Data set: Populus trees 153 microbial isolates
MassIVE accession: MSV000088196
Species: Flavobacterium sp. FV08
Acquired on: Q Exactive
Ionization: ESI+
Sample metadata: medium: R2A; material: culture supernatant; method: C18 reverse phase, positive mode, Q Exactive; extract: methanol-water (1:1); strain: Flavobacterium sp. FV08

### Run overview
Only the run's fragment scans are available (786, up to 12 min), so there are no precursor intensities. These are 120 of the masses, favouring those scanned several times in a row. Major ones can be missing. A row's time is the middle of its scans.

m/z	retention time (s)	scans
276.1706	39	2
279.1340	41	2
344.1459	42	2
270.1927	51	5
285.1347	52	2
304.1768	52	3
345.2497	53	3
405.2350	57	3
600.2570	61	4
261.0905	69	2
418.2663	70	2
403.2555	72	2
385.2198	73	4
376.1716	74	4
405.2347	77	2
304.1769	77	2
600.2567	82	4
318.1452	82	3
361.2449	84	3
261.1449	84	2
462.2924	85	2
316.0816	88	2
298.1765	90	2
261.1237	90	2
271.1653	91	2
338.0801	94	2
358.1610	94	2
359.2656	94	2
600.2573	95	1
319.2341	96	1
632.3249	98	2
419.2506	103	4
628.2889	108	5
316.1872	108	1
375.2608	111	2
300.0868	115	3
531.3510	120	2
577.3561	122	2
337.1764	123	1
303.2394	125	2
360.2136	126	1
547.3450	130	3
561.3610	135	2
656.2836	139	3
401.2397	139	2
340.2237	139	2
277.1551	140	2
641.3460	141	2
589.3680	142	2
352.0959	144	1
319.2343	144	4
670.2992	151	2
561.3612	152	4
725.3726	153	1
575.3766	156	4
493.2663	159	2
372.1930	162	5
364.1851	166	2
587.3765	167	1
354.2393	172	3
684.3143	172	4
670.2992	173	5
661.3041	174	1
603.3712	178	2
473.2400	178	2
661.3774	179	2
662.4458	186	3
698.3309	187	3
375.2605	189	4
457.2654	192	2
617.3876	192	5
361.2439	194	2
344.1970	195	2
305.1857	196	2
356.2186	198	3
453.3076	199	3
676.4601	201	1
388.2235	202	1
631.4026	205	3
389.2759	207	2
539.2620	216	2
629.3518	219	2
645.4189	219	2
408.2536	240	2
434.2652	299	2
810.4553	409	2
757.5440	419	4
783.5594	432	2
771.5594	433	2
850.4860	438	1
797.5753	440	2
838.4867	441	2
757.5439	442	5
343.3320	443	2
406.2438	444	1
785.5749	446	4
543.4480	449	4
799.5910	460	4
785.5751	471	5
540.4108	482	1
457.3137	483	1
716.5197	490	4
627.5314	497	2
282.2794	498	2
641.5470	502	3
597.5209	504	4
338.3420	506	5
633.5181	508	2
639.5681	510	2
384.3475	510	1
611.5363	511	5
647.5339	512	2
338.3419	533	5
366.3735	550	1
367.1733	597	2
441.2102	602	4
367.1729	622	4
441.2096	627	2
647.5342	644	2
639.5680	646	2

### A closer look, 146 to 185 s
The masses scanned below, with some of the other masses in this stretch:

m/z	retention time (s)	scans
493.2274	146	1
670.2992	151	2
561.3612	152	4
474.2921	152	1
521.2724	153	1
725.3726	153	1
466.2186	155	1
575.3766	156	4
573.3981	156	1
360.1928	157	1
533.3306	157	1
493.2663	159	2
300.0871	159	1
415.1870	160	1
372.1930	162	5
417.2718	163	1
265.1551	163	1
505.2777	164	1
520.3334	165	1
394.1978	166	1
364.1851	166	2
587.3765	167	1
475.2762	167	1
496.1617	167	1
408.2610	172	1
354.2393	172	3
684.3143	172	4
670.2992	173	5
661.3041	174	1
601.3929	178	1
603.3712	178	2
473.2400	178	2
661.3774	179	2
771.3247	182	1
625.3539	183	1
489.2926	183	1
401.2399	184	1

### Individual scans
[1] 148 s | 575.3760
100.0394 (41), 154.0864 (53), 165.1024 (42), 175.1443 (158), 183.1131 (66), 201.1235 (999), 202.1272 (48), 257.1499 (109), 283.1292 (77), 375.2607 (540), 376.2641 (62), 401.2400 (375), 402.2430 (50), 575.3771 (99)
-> C26H51N6O8+; most likely C26H50N6O8 as [M+H]+. No structure assigned. Estimated probability 0.99.
Peak assignments: m/z 575.3771 C26H51N6O8+ (precursor) | m/z 401.2400 C18H33N4O6+ | m/z 375.2607 C17H35N4O5+ | m/z 283.1292 C13H19N2O5+ | m/z 257.1499 C12H21N2O4+ | m/z 201.1235 C9H17N2O3+ | m/z 183.1131 C9H15N2O2+ | m/z 175.1443 C8H19N2O2+ | m/z 165.1024 C9H13N2O+ | m/z 154.0864 C8H12NO2+ | m/z 100.0394 C4H6NO2+
Chance of each structure for C26H50N6O8 [M+H]+: CCC(=O)N(O)CCCCCNC(=O)CCC(=O)N(O)CCCCCNC(=O)CCC(=O)N(O)CCCCCN: 0.45 | CC(=O)N(O)CCCCCCNC(=O)CCC(=O)N(O)CCCCCNC(=O)CCC(=O)N(O)CCCCCN (in silico): 0.05 | none of these: 0.50

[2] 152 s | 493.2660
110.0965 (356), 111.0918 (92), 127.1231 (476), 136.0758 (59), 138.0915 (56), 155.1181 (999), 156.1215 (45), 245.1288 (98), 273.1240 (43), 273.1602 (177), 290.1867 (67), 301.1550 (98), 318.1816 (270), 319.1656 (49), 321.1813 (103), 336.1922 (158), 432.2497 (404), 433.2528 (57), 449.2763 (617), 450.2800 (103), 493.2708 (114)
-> Mass differences fit CO2 to 449.2763. Small ions: 155.1181 C8H15N2O+, 138.0915 C8H12NO+, 136.0758 C8H10NO+, 127.1231 C7H15N2+, 111.0918 C6H11N2+, 110.0965 C7H12N+. Tentative formulas, best first: C24H37N4O7+, score 0.32. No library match.

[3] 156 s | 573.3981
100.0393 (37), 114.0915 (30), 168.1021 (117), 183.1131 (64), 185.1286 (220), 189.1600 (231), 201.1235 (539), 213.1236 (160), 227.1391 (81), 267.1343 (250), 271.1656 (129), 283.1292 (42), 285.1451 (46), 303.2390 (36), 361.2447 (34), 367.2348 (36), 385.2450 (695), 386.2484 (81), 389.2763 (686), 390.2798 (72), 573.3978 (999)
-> Small ions: 168.1021 C9H14NO2+, 100.0393 C4H6NO2+. No formula scored well. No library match.

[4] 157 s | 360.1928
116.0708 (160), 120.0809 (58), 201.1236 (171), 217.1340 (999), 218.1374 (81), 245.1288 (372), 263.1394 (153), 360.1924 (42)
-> [M+H]+ of C19H25N3O4; probably Pro-Phe-Pro, O=C(NC(Cc1ccccc1)C(=O)N1CCCC1C(=O)O)C1CCCN1 or a near isomer. Estimated probability 0.73.
Peak assignments: m/z 360.1924 C19H26N3O4+ (precursor) | m/z 263.1394 C14H19N2O3+ | m/z 245.1288 C14H17N2O2+ | m/z 217.1340 C13H17N2O+ | m/z 201.1236 C9H17N2O3+ | m/z 120.0809 C8H10N+ | m/z 116.0708 C5H10NO2+

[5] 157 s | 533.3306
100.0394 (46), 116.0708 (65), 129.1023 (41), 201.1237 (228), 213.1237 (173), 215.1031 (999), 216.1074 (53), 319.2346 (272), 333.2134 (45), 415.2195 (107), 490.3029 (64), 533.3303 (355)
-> C23H45N6O8+; most likely C23H44N6O8 as [M+H]+. No structure assigned. Estimated probability 0.95.
Peak assignments: m/z 533.3303 C23H45N6O8+ (precursor) | m/z 415.2195 C18H31N4O7+ | m/z 333.2134 C14H29N4O5+ | m/z 319.2346 C14H31N4O4+ | m/z 215.1031 C9H15N2O4+ | m/z 213.1237 C10H17N2O3+ | m/z 201.1237 C9H17N2O3+ | m/z 129.1023 C6H13N2O+ | m/z 116.0708 C5H10NO2+ | m/z 100.0394 C4H6NO2+

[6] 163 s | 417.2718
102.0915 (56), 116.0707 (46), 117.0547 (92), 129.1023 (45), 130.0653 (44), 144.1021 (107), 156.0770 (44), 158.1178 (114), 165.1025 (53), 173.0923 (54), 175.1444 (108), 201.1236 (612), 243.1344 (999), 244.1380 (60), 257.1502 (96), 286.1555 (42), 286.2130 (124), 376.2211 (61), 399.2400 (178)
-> C19H37N4O6+; most likely C19H36N4O6 as [M+H]+. No structure assigned. Estimated probability 0.88.
Peak assignments: m/z 286.2130 C14H28N3O3+ | m/z 286.1555 C16H20N3O2+ | m/z 257.1502 C12H21N2O4+ | m/z 243.1344 C11H19N2O4+ | m/z 201.1236 C9H17N2O3+ | m/z 175.1444 C8H19N2O2+ | m/z 173.0923 C7H13N2O3+ | m/z 165.1025 C9H13N2O+ | m/z 158.1178 C8H16NO2+ | m/z 156.0770 C6H10N3O2+ | m/z 144.1021 C7H14NO2+ | m/z 130.0653 C9H8N+ | m/z 129.1023 C6H13N2O+ | m/z 117.0547 C5H9O3+ | m/z 116.0707 C5H10NO2+ | m/z 102.0915 C5H12NO+
Chance of each structure for C19H36N4O6 [M+H]+: CCC(=O)NCCCCCN(O)C(=O)CCC(=O)NCCCCCN(O)C(C)=O (in silico): 0.09 | CCC(=O)N(O)CCCCCNC(=O)CCC(=O)N(O)CCCCCNC(C)=O (in silico): 0.05 | none of these: 0.86

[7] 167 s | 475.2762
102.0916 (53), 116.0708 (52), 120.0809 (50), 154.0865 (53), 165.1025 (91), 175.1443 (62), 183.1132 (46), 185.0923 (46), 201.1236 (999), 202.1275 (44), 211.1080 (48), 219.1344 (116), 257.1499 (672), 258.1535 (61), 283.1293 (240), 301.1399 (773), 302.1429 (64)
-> C21H39N4O8+; most likely C21H38N4O8 as [M+H]+. No structure assigned. Estimated probability 0.97.
Peak assignments: m/z 301.1399 C13H21N2O6+ | m/z 283.1293 C13H19N2O5+ | m/z 257.1499 C12H21N2O4+ | m/z 219.1344 C9H19N2O4+ | m/z 211.1080 C10H15N2O3+ | m/z 201.1236 C9H17N2O3+ | m/z 185.0923 C8H13N2O3+ | m/z 183.1132 C9H15N2O2+ | m/z 175.1443 C8H19N2O2+ | m/z 165.1025 C9H13N2O+ | m/z 154.0865 C8H12NO2+ | m/z 120.0809 C8H10N+ | m/z 116.0708 C5H10NO2+ | m/z 102.0916 C5H12NO+

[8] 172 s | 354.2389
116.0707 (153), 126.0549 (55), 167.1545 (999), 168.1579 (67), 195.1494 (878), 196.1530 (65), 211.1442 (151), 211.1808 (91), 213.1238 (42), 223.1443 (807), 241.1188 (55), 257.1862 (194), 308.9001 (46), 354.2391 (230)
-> C18H32N3O4+; most likely C18H31N3O4 as [M+H]+. No structure assigned. Estimated probability 0.90.
Peak assignments: m/z 354.2391 C18H32N3O4+ (precursor) | m/z 257.1862 C13H25N2O3+ | m/z 241.1188 C11H17N2O4+ | m/z 223.1443 C12H19N2O2+ | m/z 213.1238 C10H17N2O3+ | m/z 211.1808 C12H23N2O+ | m/z 211.1442 C11H19N2O2+ | m/z 195.1494 C11H19N2O+ | m/z 167.1545 C10H19N2+ | m/z 126.0549 C6H8NO2+ | m/z 116.0707 C5H10NO2+

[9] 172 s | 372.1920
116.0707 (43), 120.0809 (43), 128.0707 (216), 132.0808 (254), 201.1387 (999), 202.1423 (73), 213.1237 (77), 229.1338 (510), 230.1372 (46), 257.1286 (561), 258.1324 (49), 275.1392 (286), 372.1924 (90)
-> C20H26N3O4+; most likely C20H25N3O4 as [M+H]+. No structure assigned. Estimated probability 0.98.
Peak assignments: m/z 372.1924 C20H26N3O4+ (precursor) | m/z 275.1392 C15H19N2O3+ | m/z 257.1286 C15H17N2O2+ | m/z 229.1338 C14H17N2O+ | m/z 213.1237 C10H17N2O3+ | m/z 201.1387 C13H17N2+ | m/z 132.0808 C9H10N+ | m/z 128.0707 C6H10NO2+ | m/z 120.0809 C8H10N+ | m/z 116.0707 C5H10NO2+

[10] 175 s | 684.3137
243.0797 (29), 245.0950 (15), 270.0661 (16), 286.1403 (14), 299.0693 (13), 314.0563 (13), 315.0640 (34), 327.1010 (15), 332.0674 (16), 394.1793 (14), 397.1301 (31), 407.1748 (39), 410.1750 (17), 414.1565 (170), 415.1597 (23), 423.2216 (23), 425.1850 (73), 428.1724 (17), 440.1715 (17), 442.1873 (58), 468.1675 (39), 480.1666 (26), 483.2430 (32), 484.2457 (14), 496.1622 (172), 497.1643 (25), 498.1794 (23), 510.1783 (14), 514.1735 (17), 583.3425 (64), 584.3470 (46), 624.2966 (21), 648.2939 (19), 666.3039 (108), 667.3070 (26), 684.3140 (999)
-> Ion C34H44F2N7O4S+; neutral C34H43F2N7O4S, RDBE 16; structure open.
Peak assignments: m/z 684.3140 C34H44F2N7O4S+ (precursor) | m/z 666.3039 C34H42F2N7O3S+ | m/z 648.2939 C34H40F2N7O2S+ | m/z 584.3470 C34H44N6O3+• | m/z 514.1735 C25H26F2N5O3S+ | m/z 510.1783 C26H26F2N5O2S+ | m/z 498.1794 C27H28F2N2O3S+• | m/z 496.1622 C25H24F2N5O2S+ | m/z 480.1666 C25H24F2N5OS+ | m/z 468.1675 C24H24F2N5OS+

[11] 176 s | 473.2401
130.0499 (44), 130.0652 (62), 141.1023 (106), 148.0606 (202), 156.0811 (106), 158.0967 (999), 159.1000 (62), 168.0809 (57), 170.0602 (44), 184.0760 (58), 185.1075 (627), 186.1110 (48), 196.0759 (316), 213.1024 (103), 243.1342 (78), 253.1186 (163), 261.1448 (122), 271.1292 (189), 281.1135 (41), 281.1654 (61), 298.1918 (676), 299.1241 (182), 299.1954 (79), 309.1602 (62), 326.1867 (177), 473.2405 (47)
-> C24H33N4O6+; most likely C24H32N4O6 as [M+H]+. No structure assigned. Estimated probability 0.98.
Peak assignments: m/z 473.2405 C24H33N4O6+ (precursor) | m/z 326.1867 C19H24N3O2+ | m/z 309.1602 C19H21N2O2+ | m/z 299.1241 C13H19N2O6+ | m/z 298.1918 C18H24N3O+ | m/z 281.1654 C18H21N2O+ | m/z 281.1135 C13H17N2O5+ | m/z 271.1292 C12H19N2O5+ | m/z 261.1448 C11H21N2O5+ | m/z 253.1186 C12H17N2O4+ | m/z 243.1342 C11H19N2O4+ | m/z 213.1024 C13H13N2O+ | m/z 196.0759 C13H10NO+ | m/z 185.1075 C12H13N2+ | m/z 184.0760 C12H10NO+ | m/z 170.0602 C11H8NO+ | m/z 168.0809 C12H10N+ | m/z 158.0967 C11H12N+ | m/z 156.0811 C11H10N+ | m/z 148.0606 C5H10NO4+ | m/z 141.1023 C7H13N2O+ | m/z 130.0652 C9H8N+ | m/z 130.0499 C5H8NO3+

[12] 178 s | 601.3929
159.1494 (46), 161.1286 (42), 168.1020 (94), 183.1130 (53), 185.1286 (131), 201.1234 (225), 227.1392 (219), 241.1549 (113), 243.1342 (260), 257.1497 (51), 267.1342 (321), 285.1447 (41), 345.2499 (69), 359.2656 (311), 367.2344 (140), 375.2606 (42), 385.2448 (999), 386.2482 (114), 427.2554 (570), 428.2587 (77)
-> C28H53N6O8+; most likely C28H52N6O8 as [M+H]+. No structure assigned. Estimated probability 0.92.
Peak assignments: m/z 427.2554 C20H35N4O6+ | m/z 385.2448 C18H33N4O5+ | m/z 375.2606 C17H35N4O5+ | m/z 367.2344 C18H31N4O4+ | m/z 359.2656 C17H35N4O4+ | m/z 345.2499 C16H33N4O4+ | m/z 285.1447 C13H21N2O5+ | m/z 267.1342 C13H19N2O4+ | m/z 257.1497 C12H21N2O4+ | m/z 243.1342 C11H19N2O4+ | m/z 241.1549 C12H21N2O3+ | m/z 227.1392 C11H19N2O3+ | m/z 201.1234 C9H17N2O3+ | m/z 185.1286 C9H17N2O2+ | m/z 183.1130 C9H15N2O2+ | m/z 168.1020 C9H14NO2+ | m/z 161.1286 C7H17N2O2+ | m/z 159.1494 C8H19N2O+
Chance of each structure for C28H52N6O8 [M+H]+: CCC(=O)NCCCCCN(O)C(=O)CCC(=O)NCCCCCN(O)C(=O)CCC(=O)NCCCCCNC(C)=O (in silico): 0.17 | CC(=O)NCCCCCNC(=O)CCC(=O)N(O)CCCCCNC(=O)CCC(=O)NCCCCCNC(=O)CCO: 0.06 | none of these: 0.77

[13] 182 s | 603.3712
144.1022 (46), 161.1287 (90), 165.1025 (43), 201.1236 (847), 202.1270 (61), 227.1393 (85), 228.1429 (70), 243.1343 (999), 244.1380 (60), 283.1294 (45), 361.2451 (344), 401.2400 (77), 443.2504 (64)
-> [M+H]+ of C27H50N6O9; probably CC(=O)NCCCCCN(O)C(=O)CCC(=O)NCCCCCN(O)C(=O)CCC(=O)NCCCCCN(O)C(C)=O or a near isomer. Estimated probability 0.73.
Peak assignments: m/z 443.2504 C20H35N4O7+ | m/z 401.2400 C18H33N4O6+ | m/z 361.2451 C16H33N4O5+ | m/z 283.1294 C13H19N2O5+ | m/z 243.1343 C11H19N2O4+ | m/z 227.1393 C11H19N2O3+ | m/z 201.1236 C9H17N2O3+ | m/z 165.1025 C9H13N2O+ | m/z 161.1287 C7H17N2O2+ | m/z 144.1022 C7H14NO2+
Chance of each structure for C27H50N6O9 [M+H]+: CC(=O)NCCCCCN(O)C(=O)CCC(=O)NCCCCCN(O)C(=O)CCC(=O)NCCCCCN(O)C(C)=O: 0.19 | none of these: 0.81

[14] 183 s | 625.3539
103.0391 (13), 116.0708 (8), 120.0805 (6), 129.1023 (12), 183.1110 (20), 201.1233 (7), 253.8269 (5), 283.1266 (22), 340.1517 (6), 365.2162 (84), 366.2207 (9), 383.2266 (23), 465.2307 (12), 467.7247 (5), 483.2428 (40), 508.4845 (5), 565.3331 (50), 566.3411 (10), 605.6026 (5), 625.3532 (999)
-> Appears at about the same time as scan 13, and together they fit one molecule, C27H50N6O9, as [M+H]+ there and [M+Na]+ here. Likely CC(=O)NCCCCCN(O)C(=O)CCC(=O)NCCCCCN(O)C(=O)CCC(=O)NCCCCCN(O)C(C)=O (C27H50N6O9, [M+Na]+). Estimated probability 0.73.
Peak assignments: m/z 625.3532 C27H50N6NaO9+ (precursor) | m/z 565.3331 C25H46N6NaO7+ | m/z 483.2428 C20H36N4NaO8+ | m/z 465.2307 C17H33N6O9+ | m/z 383.2266 C16H32N4NaO5+ | m/z 365.2162 C16H30N4NaO4+ | m/z 283.1266 C11H20N2NaO5+ | m/z 201.1233 C9H17N2O3+ | m/z 183.1110 C7H16N2NaO2+ | m/z 129.1023 C6H13N2O+ | m/z 120.0805 C8H10N+ | m/z 116.0708 C5H10NO2+ | m/z 103.0391 C4H7O3+
Chance of each structure for C27H50N6O9 [M+Na]+: CC(=O)NCCCCCN(O)C(=O)CCC(=O)NCCCCCN(O)C(=O)CCC(=O)NCCCCCN(O)C(C)=O: 0.73 | CC(=O)NCCCCCN(O)C(=O)CCC(=O)NC(C)(C)C(C)N(O)C(=O)CCC(=O)NC(C)C(C)(C)N(O)C(C)=O: 0.06 | none of these: 0.21

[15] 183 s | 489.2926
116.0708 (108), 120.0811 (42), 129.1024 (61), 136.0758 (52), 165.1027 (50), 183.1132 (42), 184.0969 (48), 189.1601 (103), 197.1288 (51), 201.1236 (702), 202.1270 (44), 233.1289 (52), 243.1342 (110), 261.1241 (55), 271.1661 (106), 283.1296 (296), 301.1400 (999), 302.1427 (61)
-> C22H41N4O8+; most likely C22H40N4O8 as [M+H]+. No structure assigned. Estimated probability 0.91.
Peak assignments: m/z 301.1400 C13H21N2O6+ | m/z 283.1296 C13H19N2O5+ | m/z 271.1661 C13H23N2O4+ | m/z 261.1241 C14H17N2O3+ | m/z 243.1342 C11H19N2O4+ | m/z 233.1289 C13H17N2O2+ | m/z 201.1236 C9H17N2O3+ | m/z 197.1288 C10H17N2O2+ | m/z 189.1601 C9H21N2O2+ | m/z 184.0969 C9H14NO3+ | m/z 183.1132 C9H15N2O2+ | m/z 165.1027 C9H13N2O+ | m/z 136.0758 C8H10NO+ | m/z 129.1024 C6H13N2O+ | m/z 120.0811 C8H10N+ | m/z 116.0708 C5H10NO2+

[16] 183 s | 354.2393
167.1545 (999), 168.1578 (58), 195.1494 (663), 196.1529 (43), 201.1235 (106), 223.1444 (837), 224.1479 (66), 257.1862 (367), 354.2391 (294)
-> C18H32N3O4+; most likely C18H31N3O4 as [M+H]+. No structure assigned. Estimated probability 0.92.
Peak assignments: m/z 354.2391 C18H32N3O4+ (precursor) | m/z 257.1862 C13H25N2O3+ | m/z 223.1444 C12H19N2O2+ | m/z 201.1235 C9H17N2O3+ | m/z 195.1494 C11H19N2O+ | m/z 167.1545 C10H19N2+

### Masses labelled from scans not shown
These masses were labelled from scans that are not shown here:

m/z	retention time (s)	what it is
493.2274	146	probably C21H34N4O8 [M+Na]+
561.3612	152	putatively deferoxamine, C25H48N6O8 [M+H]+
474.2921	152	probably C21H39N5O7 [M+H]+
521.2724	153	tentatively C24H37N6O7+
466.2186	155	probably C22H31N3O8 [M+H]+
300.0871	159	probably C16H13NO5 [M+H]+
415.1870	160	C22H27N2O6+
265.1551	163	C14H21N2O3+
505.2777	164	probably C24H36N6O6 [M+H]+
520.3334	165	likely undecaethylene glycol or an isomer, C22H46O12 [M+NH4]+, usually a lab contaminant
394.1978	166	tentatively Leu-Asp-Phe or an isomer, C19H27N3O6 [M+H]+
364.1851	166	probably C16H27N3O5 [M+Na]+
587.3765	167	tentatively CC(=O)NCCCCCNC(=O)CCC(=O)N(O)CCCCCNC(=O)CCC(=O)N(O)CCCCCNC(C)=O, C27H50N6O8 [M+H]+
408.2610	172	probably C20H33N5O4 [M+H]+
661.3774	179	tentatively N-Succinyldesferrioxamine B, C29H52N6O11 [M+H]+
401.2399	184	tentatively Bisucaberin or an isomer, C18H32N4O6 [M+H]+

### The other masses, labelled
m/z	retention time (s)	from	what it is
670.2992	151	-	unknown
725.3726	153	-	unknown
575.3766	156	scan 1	probably C26H50N6O8 [M+H]+
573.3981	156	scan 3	unknown
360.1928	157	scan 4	likely Pro-Phe-Pro or an isomer, C19H25N3O4 [M+H]+
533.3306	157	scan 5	probably C23H44N6O8 [M+H]+
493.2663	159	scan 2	unknown
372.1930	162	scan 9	probably C20H25N3O4 [M+H]+
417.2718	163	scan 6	probably C19H36N4O6 [M+H]+
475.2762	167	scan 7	probably C21H38N4O8 [M+H]+
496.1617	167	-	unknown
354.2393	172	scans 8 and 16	probably C18H31N3O4 [M+H]+
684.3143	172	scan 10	C34H44F2N7O4S+
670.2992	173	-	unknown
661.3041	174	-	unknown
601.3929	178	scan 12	probably C28H52N6O8 [M+H]+
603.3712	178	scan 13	likely CC(=O)NCCCCCN(O)C(=O)CCC(=O)NCCCCCN(O)C(=O)CCC(=O)NCCCCCN(O)C(C)=O or an isomer, C27H50N6O9 [M+H]+
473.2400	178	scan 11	probably C24H32N4O6 [M+H]+
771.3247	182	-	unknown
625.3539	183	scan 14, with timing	probably [M+Na]+ of the molecule that gives 603.3712 (C27H50N6O9)
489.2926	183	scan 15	probably C22H40N4O8 [M+H]+

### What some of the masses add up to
- At 178 s, 2 masses probably come from one molecule, likely CC(=O)NCCCCCN(O)C(=O)CCC(=O)NCCCCCN(O)C(=O)CCC(=O)NCCCCCN(O)C(C)=O or an isomer (C27H50N6O9): 603.3712 [M+H]+ and 625.3539 [M+Na]+.